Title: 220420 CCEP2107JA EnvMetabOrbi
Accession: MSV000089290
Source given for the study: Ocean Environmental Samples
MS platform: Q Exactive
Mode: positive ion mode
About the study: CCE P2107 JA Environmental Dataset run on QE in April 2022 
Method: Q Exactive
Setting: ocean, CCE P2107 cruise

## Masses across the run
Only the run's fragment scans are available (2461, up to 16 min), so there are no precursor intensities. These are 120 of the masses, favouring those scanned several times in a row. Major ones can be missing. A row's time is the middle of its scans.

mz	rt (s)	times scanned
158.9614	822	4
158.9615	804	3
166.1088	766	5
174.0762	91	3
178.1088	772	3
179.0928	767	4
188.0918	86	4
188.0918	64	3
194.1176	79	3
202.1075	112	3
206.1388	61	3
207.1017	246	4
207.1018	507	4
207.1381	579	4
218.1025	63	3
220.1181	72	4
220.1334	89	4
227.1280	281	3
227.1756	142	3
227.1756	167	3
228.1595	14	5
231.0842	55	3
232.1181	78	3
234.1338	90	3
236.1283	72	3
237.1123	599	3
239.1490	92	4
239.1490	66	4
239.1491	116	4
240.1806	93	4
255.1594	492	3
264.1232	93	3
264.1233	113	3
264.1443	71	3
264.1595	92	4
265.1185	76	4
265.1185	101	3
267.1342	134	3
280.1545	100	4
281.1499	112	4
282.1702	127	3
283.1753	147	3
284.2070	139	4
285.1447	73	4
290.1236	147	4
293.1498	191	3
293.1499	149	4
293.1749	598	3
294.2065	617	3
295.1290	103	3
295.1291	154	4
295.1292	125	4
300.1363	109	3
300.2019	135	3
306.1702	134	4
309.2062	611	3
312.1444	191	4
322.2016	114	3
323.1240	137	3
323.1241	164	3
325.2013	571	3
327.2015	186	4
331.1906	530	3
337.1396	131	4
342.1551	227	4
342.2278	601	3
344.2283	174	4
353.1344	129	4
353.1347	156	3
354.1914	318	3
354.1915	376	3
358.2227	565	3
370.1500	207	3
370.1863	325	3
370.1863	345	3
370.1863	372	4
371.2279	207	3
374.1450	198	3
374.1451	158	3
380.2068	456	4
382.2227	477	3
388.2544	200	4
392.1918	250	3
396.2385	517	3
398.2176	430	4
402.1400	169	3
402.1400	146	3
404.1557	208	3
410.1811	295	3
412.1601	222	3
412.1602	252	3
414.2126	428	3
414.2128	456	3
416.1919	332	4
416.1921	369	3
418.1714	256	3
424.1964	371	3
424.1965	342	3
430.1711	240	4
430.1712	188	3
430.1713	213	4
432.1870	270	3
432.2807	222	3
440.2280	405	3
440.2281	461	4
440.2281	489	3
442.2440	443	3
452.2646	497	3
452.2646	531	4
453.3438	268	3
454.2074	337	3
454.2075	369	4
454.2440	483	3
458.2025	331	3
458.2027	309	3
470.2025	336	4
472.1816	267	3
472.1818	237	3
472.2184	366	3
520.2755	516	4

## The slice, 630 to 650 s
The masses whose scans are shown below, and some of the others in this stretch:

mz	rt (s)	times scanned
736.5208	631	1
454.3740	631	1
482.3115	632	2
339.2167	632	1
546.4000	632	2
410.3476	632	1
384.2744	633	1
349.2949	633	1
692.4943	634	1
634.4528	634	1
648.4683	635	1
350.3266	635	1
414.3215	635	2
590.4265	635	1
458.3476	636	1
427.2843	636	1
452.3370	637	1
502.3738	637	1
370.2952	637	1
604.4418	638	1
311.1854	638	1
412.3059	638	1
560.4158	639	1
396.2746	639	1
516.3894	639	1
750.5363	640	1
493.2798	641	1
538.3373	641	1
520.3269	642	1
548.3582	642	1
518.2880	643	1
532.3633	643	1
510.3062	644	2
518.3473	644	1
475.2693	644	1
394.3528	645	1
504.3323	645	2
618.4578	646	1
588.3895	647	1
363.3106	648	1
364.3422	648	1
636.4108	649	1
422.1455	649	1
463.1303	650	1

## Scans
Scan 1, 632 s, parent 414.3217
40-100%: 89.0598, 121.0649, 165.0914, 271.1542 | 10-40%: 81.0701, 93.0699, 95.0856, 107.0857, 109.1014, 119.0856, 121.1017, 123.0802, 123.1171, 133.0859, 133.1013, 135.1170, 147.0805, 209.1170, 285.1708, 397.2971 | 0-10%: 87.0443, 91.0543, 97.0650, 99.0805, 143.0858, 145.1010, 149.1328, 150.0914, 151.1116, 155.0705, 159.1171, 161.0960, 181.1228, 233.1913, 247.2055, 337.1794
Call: The ion is C23H44NO5+. Estimated probability 0.99.
Annotated peaks: 81.0701 = C6H9+; 87.0443 = C4H7O2+; 91.0543 = C7H7+; 93.0699 = C7H9+; 95.0856 = C7H11+; 97.0650 = C6H9O+; 99.0805 = C6H11O+; 107.0857 = C8H11+; 109.1014 = C8H13+; 119.0856 = C9H11+; 121.0649 = C8H9O+; 121.1017 = C9H13+; 123.0802 = C8H11O+; 123.1171 = C9H15+; 133.1013 = C10H13+; 135.1170 = C10H15+; 143.0858 = C11H11+; 145.1010 = C11H13+; 147.0805 = C10H11O+; 149.1328 = C11H17+; 150.0914 = C9H12NO+; 151.1116 = C10H15O+; 155.0705 = C8H11O3+; 159.1171 = C12H15+; 161.0960 = C11H13O+; 165.0914 = C10H13O2+; 181.1228 = C11H17O2+; 209.1170 = C12H17O3+; 271.1542 = C14H23O5+ (loss of C9H21N); 285.1708 = C15H25O5+ (loss of C8H19N)

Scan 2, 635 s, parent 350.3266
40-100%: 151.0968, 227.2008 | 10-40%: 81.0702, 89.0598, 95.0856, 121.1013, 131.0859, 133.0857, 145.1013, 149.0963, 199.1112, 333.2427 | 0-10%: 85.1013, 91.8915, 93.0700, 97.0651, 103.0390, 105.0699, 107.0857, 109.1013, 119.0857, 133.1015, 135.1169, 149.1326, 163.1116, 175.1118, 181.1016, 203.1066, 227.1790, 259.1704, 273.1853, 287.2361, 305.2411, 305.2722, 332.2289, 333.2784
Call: Likely formula C19H40O4 ([M+NH4]+, ion C19H44NO4+).

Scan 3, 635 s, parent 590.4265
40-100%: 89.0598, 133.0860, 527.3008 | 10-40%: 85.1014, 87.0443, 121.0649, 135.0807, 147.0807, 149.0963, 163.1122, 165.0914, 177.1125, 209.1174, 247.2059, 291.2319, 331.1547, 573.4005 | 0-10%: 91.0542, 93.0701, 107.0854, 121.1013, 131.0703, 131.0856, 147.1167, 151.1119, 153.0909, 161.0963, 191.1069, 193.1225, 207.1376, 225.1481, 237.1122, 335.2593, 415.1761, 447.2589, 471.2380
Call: Tentatively CCCCCCCCCc1ccc(OCCOCCOCCOCCOCCOCCOCCOCCO)cc1 or a related isomer (C31H56O9, [M+NH4]+). Estimated probability 0.52. Class: Phenol ethers.
Annotated peaks: 85.1014 = C6H13+; 87.0443 = C4H7O2+; 91.0542 = C7H7+; 93.0701 = C7H9+; 107.0854 = C8H11+; 121.0649 = C8H9O+; 121.1013 = C9H13+; 131.0703 = C6H11O3+; 131.0856 = C10H11+; 135.0807 = C9H11O+; 147.0807 = C10H11O+; 147.1167 = C11H15+; 149.0963 = C10H13O+; 151.1119 = C10H15O+; 153.0909 = C9H13O2+; 161.0963 = C11H13O+; 163.1122 = C11H15O+; 165.0914 = C10H13O2+; 191.1069 = C12H15O2+; 193.1225 = C12H17O2+; 207.1376 = C13H19O2+; 209.1174 = C12H17O3+; 225.1481 = C13H21O3+; 237.1122 = C13H17O4+; 247.2059 = C17H27O+; 291.2319 = C19H31O2+; 447.2589 = C22H39O9+ (loss of C9H21N); 573.4005 = C31H57O9+ (loss of NH3)
Possible structures for C31H56O9 [M+NH4]+ (probability): CCCCCCCCCc1ccc(OCCOCCOCCOCCOCCOCCOCCOCCO)cc1 (30%); CCCCCCC(C)(C)c1ccc(OCCOCCOCCOCCOCCOCCOCCOCCO)cc1 (20%); none of these (50%)

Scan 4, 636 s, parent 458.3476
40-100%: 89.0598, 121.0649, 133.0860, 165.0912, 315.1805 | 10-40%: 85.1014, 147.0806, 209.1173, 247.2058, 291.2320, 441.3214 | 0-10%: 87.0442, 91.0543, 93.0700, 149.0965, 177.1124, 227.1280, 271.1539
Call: Likely formula C25H44O6 ([M+NH4]+, ion C25H48NO6+). Estimated probability 1.00. Class: Benzene and substituted derivatives.
Annotated peaks: 85.1014 = C6H13+; 87.0442 = C4H7O2+; 93.0700 = C7H9+; 121.0649 = C8H9O+; 147.0806 = C10H11O+; 165.0912 = C10H13O2+; 209.1173 = C12H17O3+; 227.1280 = C12H19O4+; 247.2058 = C17H27O+; 271.1539 = C14H23O5+ (loss of C11H25NO); 315.1805 = C16H27O6+ (loss of C9H21N); 441.3214 = C25H45O6+ (loss of NH3)
Possible structures for C25H44O6 [M+NH4]+ (probability): CCCCCCC(C)(C)c1ccc(OCCOCCOCCOCCOCCO)cc1 (28%); CCCCCCCCCc1ccc(OCCOCCOCCOCCOCCO)cc1 (14%); none of these (58%)

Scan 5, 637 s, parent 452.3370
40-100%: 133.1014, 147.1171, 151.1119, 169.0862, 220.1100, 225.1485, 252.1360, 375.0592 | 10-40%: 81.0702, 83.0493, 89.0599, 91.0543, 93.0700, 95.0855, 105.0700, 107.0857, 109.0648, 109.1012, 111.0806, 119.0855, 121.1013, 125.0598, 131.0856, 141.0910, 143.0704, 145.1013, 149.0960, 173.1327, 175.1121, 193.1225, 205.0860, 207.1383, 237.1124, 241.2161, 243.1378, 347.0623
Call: Ion formula probably C26H46NO5+. This spectrum alone may not be enough to confirm it. Estimated probability 0.56.
Annotated peaks: 81.0702 = C6H9+; 83.0493 = C5H7O+; 91.0543 = C7H7+; 93.0700 = C7H9+; 95.0855 = C7H11+; 105.0700 = C8H9+; 107.0857 = C8H11+; 109.0648 = C7H9O+; 109.1012 = C8H13+; 111.0806 = C7H11O+; 119.0855 = C9H11+; 121.1013 = C9H13+; 125.0598 = C7H9O2+; 131.0856 = C10H11+; 133.1014 = C10H13+; 141.0910 = C8H13O2+; 143.0704 = C7H11O3+; 145.1013 = C11H13+; 147.1171 = C11H15+; 149.0960 = C10H13O+; 151.1119 = C10H15O+; 169.0862 = C9H13O3+; 173.1327 = C13H17+; 175.1121 = C12H15O+; 193.1225 = C12H17O2+; 205.0860 = C12H13O3+; 207.1383 = C13H19O2+; 220.1100 = C13H16O3+•; 225.1485 = C13H21O3+; 237.1124 = C13H17O4+; 241.2161 = C15H29O2+; 243.1378 = C16H19O2+; 252.1360 = C14H20O4+•
Possible structures for C26H42O5 [M+NH4]+ (probability): CC(=O)OC1CC2C(CCC3CC(O)CCC32C)C2CCC(C(C)CCC(=O)O)C12C (8%); CC(=O)OC1CC2CC(O)CCC2(C)C2CCC3(C)C(C(C)CCC(=O)O)CCC3C12 (8%); CC(=O)OC1CCC2(C)C(C1)CC(O)C1C2CCC2(C)C(C(C)CCC(=O)O)CCC12 (3%); CC(=O)OC1CCC2(C)C(CCC3C2CC(O)C2(C)C(C(C)CCC(=O)O)CCC32)C1 (3%); none of these (78%)

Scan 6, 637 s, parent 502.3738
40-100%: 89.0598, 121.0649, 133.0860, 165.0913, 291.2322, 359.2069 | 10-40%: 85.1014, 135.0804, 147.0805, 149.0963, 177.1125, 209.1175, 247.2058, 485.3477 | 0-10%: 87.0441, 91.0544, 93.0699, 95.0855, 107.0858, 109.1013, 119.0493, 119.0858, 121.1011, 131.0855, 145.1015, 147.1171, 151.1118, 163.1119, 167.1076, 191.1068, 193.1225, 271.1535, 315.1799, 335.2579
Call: Likely formula C27H48O7 ([M+NH4]+, ion C27H52NO7+). Estimated probability 0.99. Class: Benzene and substituted derivatives.
Annotated peaks: 85.1014 = C6H13+; 87.0441 = C4H7O2+; 91.0544 = C7H7+; 93.0699 = C7H9+; 107.0858 = C8H11+; 119.0858 = C9H11+; 121.0649 = C8H9O+; 121.1011 = C9H13+; 135.0804 = C9H11O+; 147.0805 = C10H11O+; 149.0963 = C10H13O+; 163.1119 = C11H15O+; 165.0913 = C10H13O2+; 167.1076 = C10H15O2+; 191.1068 = C12H15O2+; 193.1225 = C12H17O2+; 209.1175 = C12H17O3+; 247.2058 = C17H27O+; 271.1535 = C14H23O5+; 315.1799 = C16H27O6+ (loss of C11H25NO); 359.2069 = C18H31O7+ (loss of C9H21N); 485.3477 = C27H49O7+ (loss of NH3)
Possible structures for C27H48O7 [M+NH4]+ (probability): CCCCCCC(C)(C)c1ccc(OCCOCCOCCOCCOCCOCCO)cc1 (21%); CCCCCCCCCc1ccc(OCCOCCOCCOCCOCCOCCO)cc1 (14%); none of these (65%)

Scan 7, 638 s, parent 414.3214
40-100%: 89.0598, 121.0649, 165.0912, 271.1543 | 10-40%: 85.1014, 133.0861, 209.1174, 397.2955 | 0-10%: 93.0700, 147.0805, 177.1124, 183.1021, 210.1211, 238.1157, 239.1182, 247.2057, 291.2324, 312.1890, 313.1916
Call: Likely formula C23H40O5 ([M+NH4]+, ion C23H44NO5+). Estimated probability 1.00.
Annotated peaks: 85.1014 = C6H13+; 93.0700 = C7H9+; 121.0649 = C8H9O+; 147.0805 = C10H11O+; 165.0912 = C10H13O2+; 183.1021 = C10H15O3+; 209.1174 = C12H17O3+; 271.1543 = C14H23O5+ (loss of C9H21N); 397.2955 = C23H41O5+ (loss of NH3)

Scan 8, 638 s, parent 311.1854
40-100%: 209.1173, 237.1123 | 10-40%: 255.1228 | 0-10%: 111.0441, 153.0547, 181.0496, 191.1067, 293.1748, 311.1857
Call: Ion formula probably C17H27O5+. Estimated probability 0.83.
Annotated peaks: 111.0441 = C6H7O2+; 153.0547 = C8H9O3+ (loss of C9H18O2); 181.0496 = C9H9O4+ (loss of C8H18O); 191.1067 = C12H15O2+ (loss of C5H12O3); 209.1173 = C12H17O3+ (loss of C5H10O2); 237.1123 = C13H17O4+ (loss of C4H10O); 255.1228 = C13H19O5+ (loss of C4H8); 293.1748 = C17H25O4+ (loss of H2O); 311.1857 = C17H27O5+ precursor

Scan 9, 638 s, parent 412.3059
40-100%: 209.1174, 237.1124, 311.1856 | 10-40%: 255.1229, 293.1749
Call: Likely formula C23H38O5 ([M+NH4]+, ion C23H42NO5+). Estimated probability 0.81.
Annotated peaks: 209.1174 = C12H17O3+; 255.1229 = C13H19O5+ (loss of C10H23N); 311.1856 = C17H27O5+ (loss of C6H15N)

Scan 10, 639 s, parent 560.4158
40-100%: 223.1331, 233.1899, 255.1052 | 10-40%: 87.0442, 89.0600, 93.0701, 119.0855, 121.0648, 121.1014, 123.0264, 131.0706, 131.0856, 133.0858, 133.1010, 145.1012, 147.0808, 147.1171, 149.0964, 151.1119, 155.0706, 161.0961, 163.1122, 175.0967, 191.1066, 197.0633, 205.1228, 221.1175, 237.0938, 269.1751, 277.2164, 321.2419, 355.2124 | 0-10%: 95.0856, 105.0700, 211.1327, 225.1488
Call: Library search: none. Formula candidates: C30H58NO8+, score 0.75. Under C30H58NO8+: fragments: 277.2164 C18H29O2+, 269.1751 C15H25O4+, 233.1899 C16H25O+, 225.1488 C13H21O3+, 223.1331 C13H19O3+, 221.1175 C13H17O3+, 211.1327 C12H19O3+, 205.1228 C13H17O2+, 191.1066 C12H15O2+, 175.0967 C8H15O4+, 163.1122 C11H15O+, 161.0961 C11H13O+, 155.0706 C8H11O3+, 151.1119 C10H15O+, 149.0964 C10H13O+, 147.1171 C11H15+, 147.0808 C10H11O+, 145.1012 C11H13+, 133.1010 C10H13+, 131.0856 C10H11+, 131.0706 C6H11O3+, 121.1014 C9H13+, 121.0648 C8H9O+, 119.0855 C9H11+, 105.0700 C8H9+, 95.0856 C7H11+, 93.0701 C7H9+, 87.0442 C4H7O2+.

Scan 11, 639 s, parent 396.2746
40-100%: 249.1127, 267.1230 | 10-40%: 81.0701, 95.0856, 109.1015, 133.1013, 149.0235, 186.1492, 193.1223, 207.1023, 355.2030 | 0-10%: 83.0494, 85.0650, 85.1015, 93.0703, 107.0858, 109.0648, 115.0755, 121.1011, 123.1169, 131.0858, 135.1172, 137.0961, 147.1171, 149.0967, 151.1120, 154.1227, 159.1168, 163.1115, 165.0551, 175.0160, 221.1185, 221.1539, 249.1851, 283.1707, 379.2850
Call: Likely formula C22H34O5 ([M+NH4]+, ion C22H38NO5+). Estimated probability 0.87.
Annotated peaks: 81.0701 = C6H9+; 83.0494 = C5H7O+; 85.0650 = C5H9O+; 85.1015 = C6H13+; 93.0703 = C7H9+; 95.0856 = C7H11+; 107.0858 = C8H11+; 109.0648 = C7H9O+; 109.1015 = C8H13+; 115.0755 = C6H11O2+; 121.1011 = C9H13+; 123.1169 = C9H15+; 131.0858 = C10H11+; 133.1013 = C10H13+; 135.1172 = C10H15+; 137.0961 = C9H13O+; 147.1171 = C11H15+; 149.0235 = C8H5O3+; 149.0967 = C10H13O+; 151.1120 = C10H15O+; 154.1227 = C9H16NO+; 159.1168 = C12H15+; 163.1115 = C11H15O+; 165.0551 = C9H9O3+; 186.1492 = C10H20NO2+; 193.1223 = C12H17O2+; 207.1023 = C12H15O3+ (loss of C10H23NO2); 221.1539 = C14H21O2+ (loss of C8H17NO3); 249.1851 = C16H25O2+ (loss of C6H13NO3); 267.1230 = C14H19O5+ (loss of C8H19N)

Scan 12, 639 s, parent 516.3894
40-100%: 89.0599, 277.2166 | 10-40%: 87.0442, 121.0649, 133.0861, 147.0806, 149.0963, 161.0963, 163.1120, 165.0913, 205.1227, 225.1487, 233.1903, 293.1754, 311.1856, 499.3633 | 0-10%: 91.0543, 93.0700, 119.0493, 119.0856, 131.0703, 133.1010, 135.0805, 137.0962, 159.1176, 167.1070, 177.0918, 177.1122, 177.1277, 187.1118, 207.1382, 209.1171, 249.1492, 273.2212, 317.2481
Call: Likely formula C28H50O7 ([M+NH4]+, ion C28H54NO7+). Estimated probability 0.88.
Annotated peaks: 87.0442 = C4H7O2+; 119.0493 = C8H7O+; 121.0649 = C8H9O+; 131.0703 = C6H11O3+; 133.1010 = C10H13+; 135.0805 = C9H11O+; 137.0962 = C9H13O+; 147.0806 = C10H11O+; 149.0963 = C10H13O+; 161.0963 = C11H13O+; 163.1120 = C11H15O+; 165.0913 = C10H13O2+; 177.1277 = C12H17O+; 187.1118 = C13H15O+; 205.1227 = C13H17O2+; 207.1382 = C13H19O2+; 225.1487 = C13H21O3+; 233.1903 = C16H25O+; 273.2212 = C19H29O+; 277.2166 = C18H29O2+; 499.3633 = C28H51O7+ (loss of NH3)
Possible structures for C28H50O7 [M+NH4]+ (probability): CCOCCOCCOCCOCCOCCOCCOc1ccc(C(C)(C)CC(C)(C)C)cc1 (in silico) (7%); CCCCCCCCCCc1ccc(OCCOCCOCCOCCOCCOCCO)cc1 (4%); none of these (89%)

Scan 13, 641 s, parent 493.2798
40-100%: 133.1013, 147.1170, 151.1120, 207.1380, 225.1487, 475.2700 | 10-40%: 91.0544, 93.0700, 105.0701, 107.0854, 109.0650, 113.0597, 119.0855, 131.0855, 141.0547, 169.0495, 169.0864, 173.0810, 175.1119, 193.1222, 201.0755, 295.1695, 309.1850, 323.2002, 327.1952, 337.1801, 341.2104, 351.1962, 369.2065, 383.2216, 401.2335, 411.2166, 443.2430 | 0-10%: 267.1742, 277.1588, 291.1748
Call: Likely formula C27H40O8 ([M+H]+, ion C27H41O8+). Estimated probability 0.87.
Annotated peaks: 91.0544 = C7H7+; 93.0700 = C7H9+; 105.0701 = C8H9+; 107.0854 = C8H11+; 109.0650 = C7H9O+; 113.0597 = C6H9O2+; 119.0855 = C9H11+; 131.0855 = C10H11+; 133.1013 = C10H13+; 141.0547 = C7H9O3+; 147.1170 = C11H15+; 151.1120 = C10H15O+; 169.0495 = C8H9O4+; 169.0864 = C9H13O3+; 173.0810 = C8H13O4+; 175.1119 = C12H15O+; 193.1222 = C12H17O2+; 201.0755 = C9H13O5+; 207.1380 = C13H19O2+; 225.1487 = C13H21O3+; 267.1742 = C19H23O+; 327.1952 = C21H27O3+ (loss of C6H14O5); 383.2216 = C24H31O4+; 401.2335 = C24H33O5+ (loss of C3H8O3); 411.2166 = C25H31O5+; 443.2430 = C26H35O6+; 475.2700 = C27H39O7+ (loss of H2O)

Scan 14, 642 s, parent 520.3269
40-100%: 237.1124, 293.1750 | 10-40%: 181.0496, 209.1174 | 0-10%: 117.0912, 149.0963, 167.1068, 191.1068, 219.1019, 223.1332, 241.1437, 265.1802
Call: Ion formula probably C29H46NO7+. Estimated probability 0.63.
Annotated peaks: 149.0963 = C10H13O+; 167.1068 = C10H15O2+; 181.0496 = C9H9O4+; 191.1068 = C12H15O2+; 209.1174 = C12H17O3+; 223.1332 = C13H19O3+; 237.1124 = C13H17O4+; 241.1437 = C13H21O4+; 265.1802 = C16H25O3+; 293.1750 = C17H25O4+

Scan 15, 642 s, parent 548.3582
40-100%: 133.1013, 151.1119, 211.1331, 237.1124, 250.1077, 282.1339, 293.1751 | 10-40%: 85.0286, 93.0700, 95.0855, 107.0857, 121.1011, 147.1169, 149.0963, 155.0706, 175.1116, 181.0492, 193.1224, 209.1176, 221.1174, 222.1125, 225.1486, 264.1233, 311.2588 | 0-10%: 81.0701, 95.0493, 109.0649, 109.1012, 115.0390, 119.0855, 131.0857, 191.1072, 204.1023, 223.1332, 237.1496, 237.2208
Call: Ion formula probably C31H50NO7+. Estimated probability 0.81.
Annotated peaks: 81.0701 = C6H9+; 85.0286 = C4H5O2+; 93.0700 = C7H9+; 95.0493 = C6H7O+; 95.0855 = C7H11+; 107.0857 = C8H11+; 109.0649 = C7H9O+; 109.1012 = C8H13+; 115.0390 = C5H7O3+; 119.0855 = C9H11+; 121.1011 = C9H13+; 131.0857 = C10H11+; 133.1013 = C10H13+; 147.1169 = C11H15+; 149.0963 = C10H13O+; 151.1119 = C10H15O+; 155.0706 = C8H11O3+; 175.1116 = C12H15O+; 181.0492 = C9H9O4+; 191.1072 = C12H15O2+; 193.1224 = C12H17O2+; 204.1023 = C12H14NO2+; 209.1176 = C12H17O3+; 211.1331 = C12H19O3+; 221.1174 = C13H17O3+; 222.1125 = C12H16NO3+; 223.1332 = C13H19O3+; 225.1486 = C13H21O3+; 237.1124 = C13H17O4+; 237.1496 = C14H21O3+; 237.2208 = C16H29O+; 250.1077 = C13H16NO4+; 264.1233 = C14H18NO4+; 282.1339 = C14H20NO5+; 293.1751 = C17H25O4+; 311.2588 = C19H35O3+

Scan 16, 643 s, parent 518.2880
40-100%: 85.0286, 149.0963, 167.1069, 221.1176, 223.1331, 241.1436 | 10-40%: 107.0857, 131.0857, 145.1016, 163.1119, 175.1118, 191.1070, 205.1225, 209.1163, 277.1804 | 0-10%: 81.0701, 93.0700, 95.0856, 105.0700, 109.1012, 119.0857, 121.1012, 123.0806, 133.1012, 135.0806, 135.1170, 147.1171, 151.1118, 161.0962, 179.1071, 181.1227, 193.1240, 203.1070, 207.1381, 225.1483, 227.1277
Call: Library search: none. Formula candidates: C25H45NO8P+, score 0.45. Low-mass fragments fit 167.1069 C10H15O2+, 163.1119 C11H15O+, 151.1118 C10H15O+, 149.0963 C10H13O+, 147.1171 C11H15+, 145.1016 C11H13+, 135.1170 C10H15+, 135.0806 C9H11O+, 133.1012 C10H13+, 131.0857 C10H11+, 123.0806 C8H11O+, 121.1012 C9H13+, 119.0857 C9H11+, 107.0857 C8H11+, 105.0700 C8H9+, 95.0856 C7H11+, 93.0700 C7H9+, 85.0286 C4H5O2+, 81.0701 C6H9+.

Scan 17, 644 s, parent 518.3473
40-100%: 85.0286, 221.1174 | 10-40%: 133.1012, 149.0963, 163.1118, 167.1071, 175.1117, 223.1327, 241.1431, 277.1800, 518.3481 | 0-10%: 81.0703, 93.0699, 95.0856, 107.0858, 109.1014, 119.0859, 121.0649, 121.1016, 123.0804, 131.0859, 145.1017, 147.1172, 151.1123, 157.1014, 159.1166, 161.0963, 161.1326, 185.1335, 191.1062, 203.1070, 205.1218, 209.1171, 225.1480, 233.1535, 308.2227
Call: Ion formula probably C30H48NO6+. Estimated probability 0.57.
Annotated peaks: 81.0703 = C6H9+; 85.0286 = C4H5O2+; 93.0699 = C7H9+; 95.0856 = C7H11+; 107.0858 = C8H11+; 109.1014 = C8H13+; 119.0859 = C9H11+; 121.0649 = C8H9O+; 121.1016 = C9H13+; 123.0804 = C8H11O+; 131.0859 = C10H11+; 133.1012 = C10H13+; 145.1017 = C11H13+; 147.1172 = C11H15+; 149.0963 = C10H13O+; 151.1123 = C10H15O+; 157.1014 = C12H13+; 159.1166 = C12H15+; 161.0963 = C11H13O+; 161.1326 = C12H17+; 163.1118 = C11H15O+; 167.1071 = C10H15O2+; 175.1117 = C12H15O+; 185.1335 = C14H17+; 191.1062 = C12H15O2+; 203.1070 = C13H15O2+; 205.1218 = C13H17O2+; 209.1171 = C12H17O3+; 221.1174 = C13H17O3+; 223.1327 = C13H19O3+; 225.1480 = C13H21O3+; 233.1535 = C15H21O2+; 241.1431 = C13H21O4+; 277.1800 = C17H25O3+; 308.2227 = C18H30NO3+; 518.3481 = C30H48NO6+ precursor

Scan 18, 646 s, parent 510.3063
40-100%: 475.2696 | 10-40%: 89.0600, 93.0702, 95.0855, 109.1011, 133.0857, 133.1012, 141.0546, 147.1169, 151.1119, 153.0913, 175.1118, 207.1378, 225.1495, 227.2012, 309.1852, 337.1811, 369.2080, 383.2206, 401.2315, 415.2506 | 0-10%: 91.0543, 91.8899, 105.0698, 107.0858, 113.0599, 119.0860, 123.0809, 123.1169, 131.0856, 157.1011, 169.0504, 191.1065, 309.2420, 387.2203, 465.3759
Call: Comes out with scan 13, and together they fit one molecule, C27H40O8, as [M+H]+ there and [M+NH4]+ here. So this ion is probably C27H44NO8+.
Annotated peaks: 91.0543 = C7H7+; 93.0702 = C7H9+; 95.0855 = C7H11+; 105.0698 = C8H9+; 107.0858 = C8H11+; 109.1011 = C8H13+; 113.0599 = C6H9O2+; 119.0860 = C9H11+; 123.0809 = C8H11O+; 123.1169 = C9H15+; 131.0856 = C10H11+; 133.1012 = C10H13+; 141.0546 = C7H9O3+; 147.1169 = C11H15+; 151.1119 = C10H15O+; 153.0913 = C9H13O2+; 157.1011 = C12H13+; 169.0504 = C8H9O4+; 175.1118 = C12H15O+; 191.1065 = C12H15O2+; 207.1378 = C13H19O2+; 225.1495 = C13H21O3+; 227.2012 = C14H27O2+; 309.2420 = C19H33O3+; 401.2315 = C24H33O5+; 475.2696 = C27H39O7+ (loss of H2O + NH3)

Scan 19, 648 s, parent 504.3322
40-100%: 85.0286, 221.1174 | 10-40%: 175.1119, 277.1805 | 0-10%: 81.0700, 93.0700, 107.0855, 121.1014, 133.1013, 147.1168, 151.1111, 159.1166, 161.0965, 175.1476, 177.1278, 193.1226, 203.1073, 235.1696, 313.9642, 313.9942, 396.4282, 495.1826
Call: The ion is C29H46NO6+. Estimated probability 0.93.
Annotated peaks: 81.0700 = C6H9+; 85.0286 = C4H5O2+; 93.0700 = C7H9+; 107.0855 = C8H11+; 121.1014 = C9H13+; 133.1013 = C10H13+; 147.1168 = C11H15+; 151.1111 = C10H15O+; 159.1166 = C12H15+; 161.0965 = C11H13O+; 175.1119 = C12H15O+; 175.1476 = C13H19+; 177.1278 = C12H17O+; 193.1226 = C12H17O2+; 203.1073 = C13H15O2+; 221.1174 = C13H17O3+; 235.1696 = C15H23O2+; 277.1805 = C17H25O3+

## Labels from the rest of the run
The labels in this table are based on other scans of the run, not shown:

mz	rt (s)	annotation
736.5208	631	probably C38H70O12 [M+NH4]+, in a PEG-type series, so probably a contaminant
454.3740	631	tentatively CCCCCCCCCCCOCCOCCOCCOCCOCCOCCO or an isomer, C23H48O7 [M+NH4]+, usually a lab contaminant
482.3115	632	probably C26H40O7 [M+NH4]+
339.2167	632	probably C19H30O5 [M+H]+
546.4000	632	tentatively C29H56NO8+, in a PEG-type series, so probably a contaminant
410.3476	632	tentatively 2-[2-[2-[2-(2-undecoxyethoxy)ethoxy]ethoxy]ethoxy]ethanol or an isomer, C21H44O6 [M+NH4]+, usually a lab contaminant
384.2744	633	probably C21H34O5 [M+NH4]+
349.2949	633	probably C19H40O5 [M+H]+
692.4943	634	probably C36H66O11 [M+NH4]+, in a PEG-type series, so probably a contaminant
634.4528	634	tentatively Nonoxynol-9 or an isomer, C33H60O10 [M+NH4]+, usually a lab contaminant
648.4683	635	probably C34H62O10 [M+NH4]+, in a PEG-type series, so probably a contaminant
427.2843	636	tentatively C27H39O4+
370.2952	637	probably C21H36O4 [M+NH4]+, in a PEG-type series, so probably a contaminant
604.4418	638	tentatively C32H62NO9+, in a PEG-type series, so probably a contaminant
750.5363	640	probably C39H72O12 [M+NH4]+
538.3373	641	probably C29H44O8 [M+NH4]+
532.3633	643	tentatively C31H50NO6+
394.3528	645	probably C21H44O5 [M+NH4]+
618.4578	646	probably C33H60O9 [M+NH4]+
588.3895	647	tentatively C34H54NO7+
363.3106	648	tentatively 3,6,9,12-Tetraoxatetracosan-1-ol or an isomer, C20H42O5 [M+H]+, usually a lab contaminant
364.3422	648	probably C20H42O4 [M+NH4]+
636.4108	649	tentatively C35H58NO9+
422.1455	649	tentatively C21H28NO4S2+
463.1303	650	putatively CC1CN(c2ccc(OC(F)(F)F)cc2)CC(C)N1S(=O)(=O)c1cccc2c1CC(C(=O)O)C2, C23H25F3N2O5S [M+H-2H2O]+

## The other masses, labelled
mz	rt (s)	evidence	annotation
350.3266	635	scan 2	probably C19H40O4 [M+NH4]+
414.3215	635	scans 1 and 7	probably C23H40O5 [M+NH4]+, in a PEG-type series, so probably a contaminant
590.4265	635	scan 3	tentatively CCCCCCCCCc1ccc(OCCOCCOCCOCCOCCOCCOCCOCCO)cc1 or an isomer, C31H56O9 [M+NH4]+, usually a lab contaminant
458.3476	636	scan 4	probably C25H44O6 [M+NH4]+, in a PEG-type series, so probably a contaminant
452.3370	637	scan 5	tentatively C26H46NO5+
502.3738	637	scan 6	probably C27H48O7 [M+NH4]+, in a PEG-type series, so probably a contaminant
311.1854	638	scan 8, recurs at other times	tentatively C17H27O5+ (perhaps background, or a peak's tail)
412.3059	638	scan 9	probably C23H38O5 [M+NH4]+
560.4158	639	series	probably an ethoxylated polymer, in a series 44.026 Da apart in neutral mass
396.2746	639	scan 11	probably C22H34O5 [M+NH4]+
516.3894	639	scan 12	probably C28H50O7 [M+NH4]+, in a PEG-type series, so probably a contaminant
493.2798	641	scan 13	probably C27H40O8 [M+H]+
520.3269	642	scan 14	tentatively C29H46NO7+
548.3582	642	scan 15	tentatively C31H50NO7+
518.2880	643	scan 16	unassigned
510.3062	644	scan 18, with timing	probably [M+NH4]+ of the molecule that gives 493.2798 (C27H40O8)
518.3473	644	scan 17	tentatively C30H48NO6+
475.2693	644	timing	probably [M+H-H2O]+ of the molecule that gives 493.2798 (C27H40O8)
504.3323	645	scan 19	C29H46NO6+

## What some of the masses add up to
- At 641 s, 3 masses probably come from one molecule, C27H40O8: 493.2798 [M+H]+, 510.3062 [M+NH4]+ and 475.2693 [M+H-H2O]+.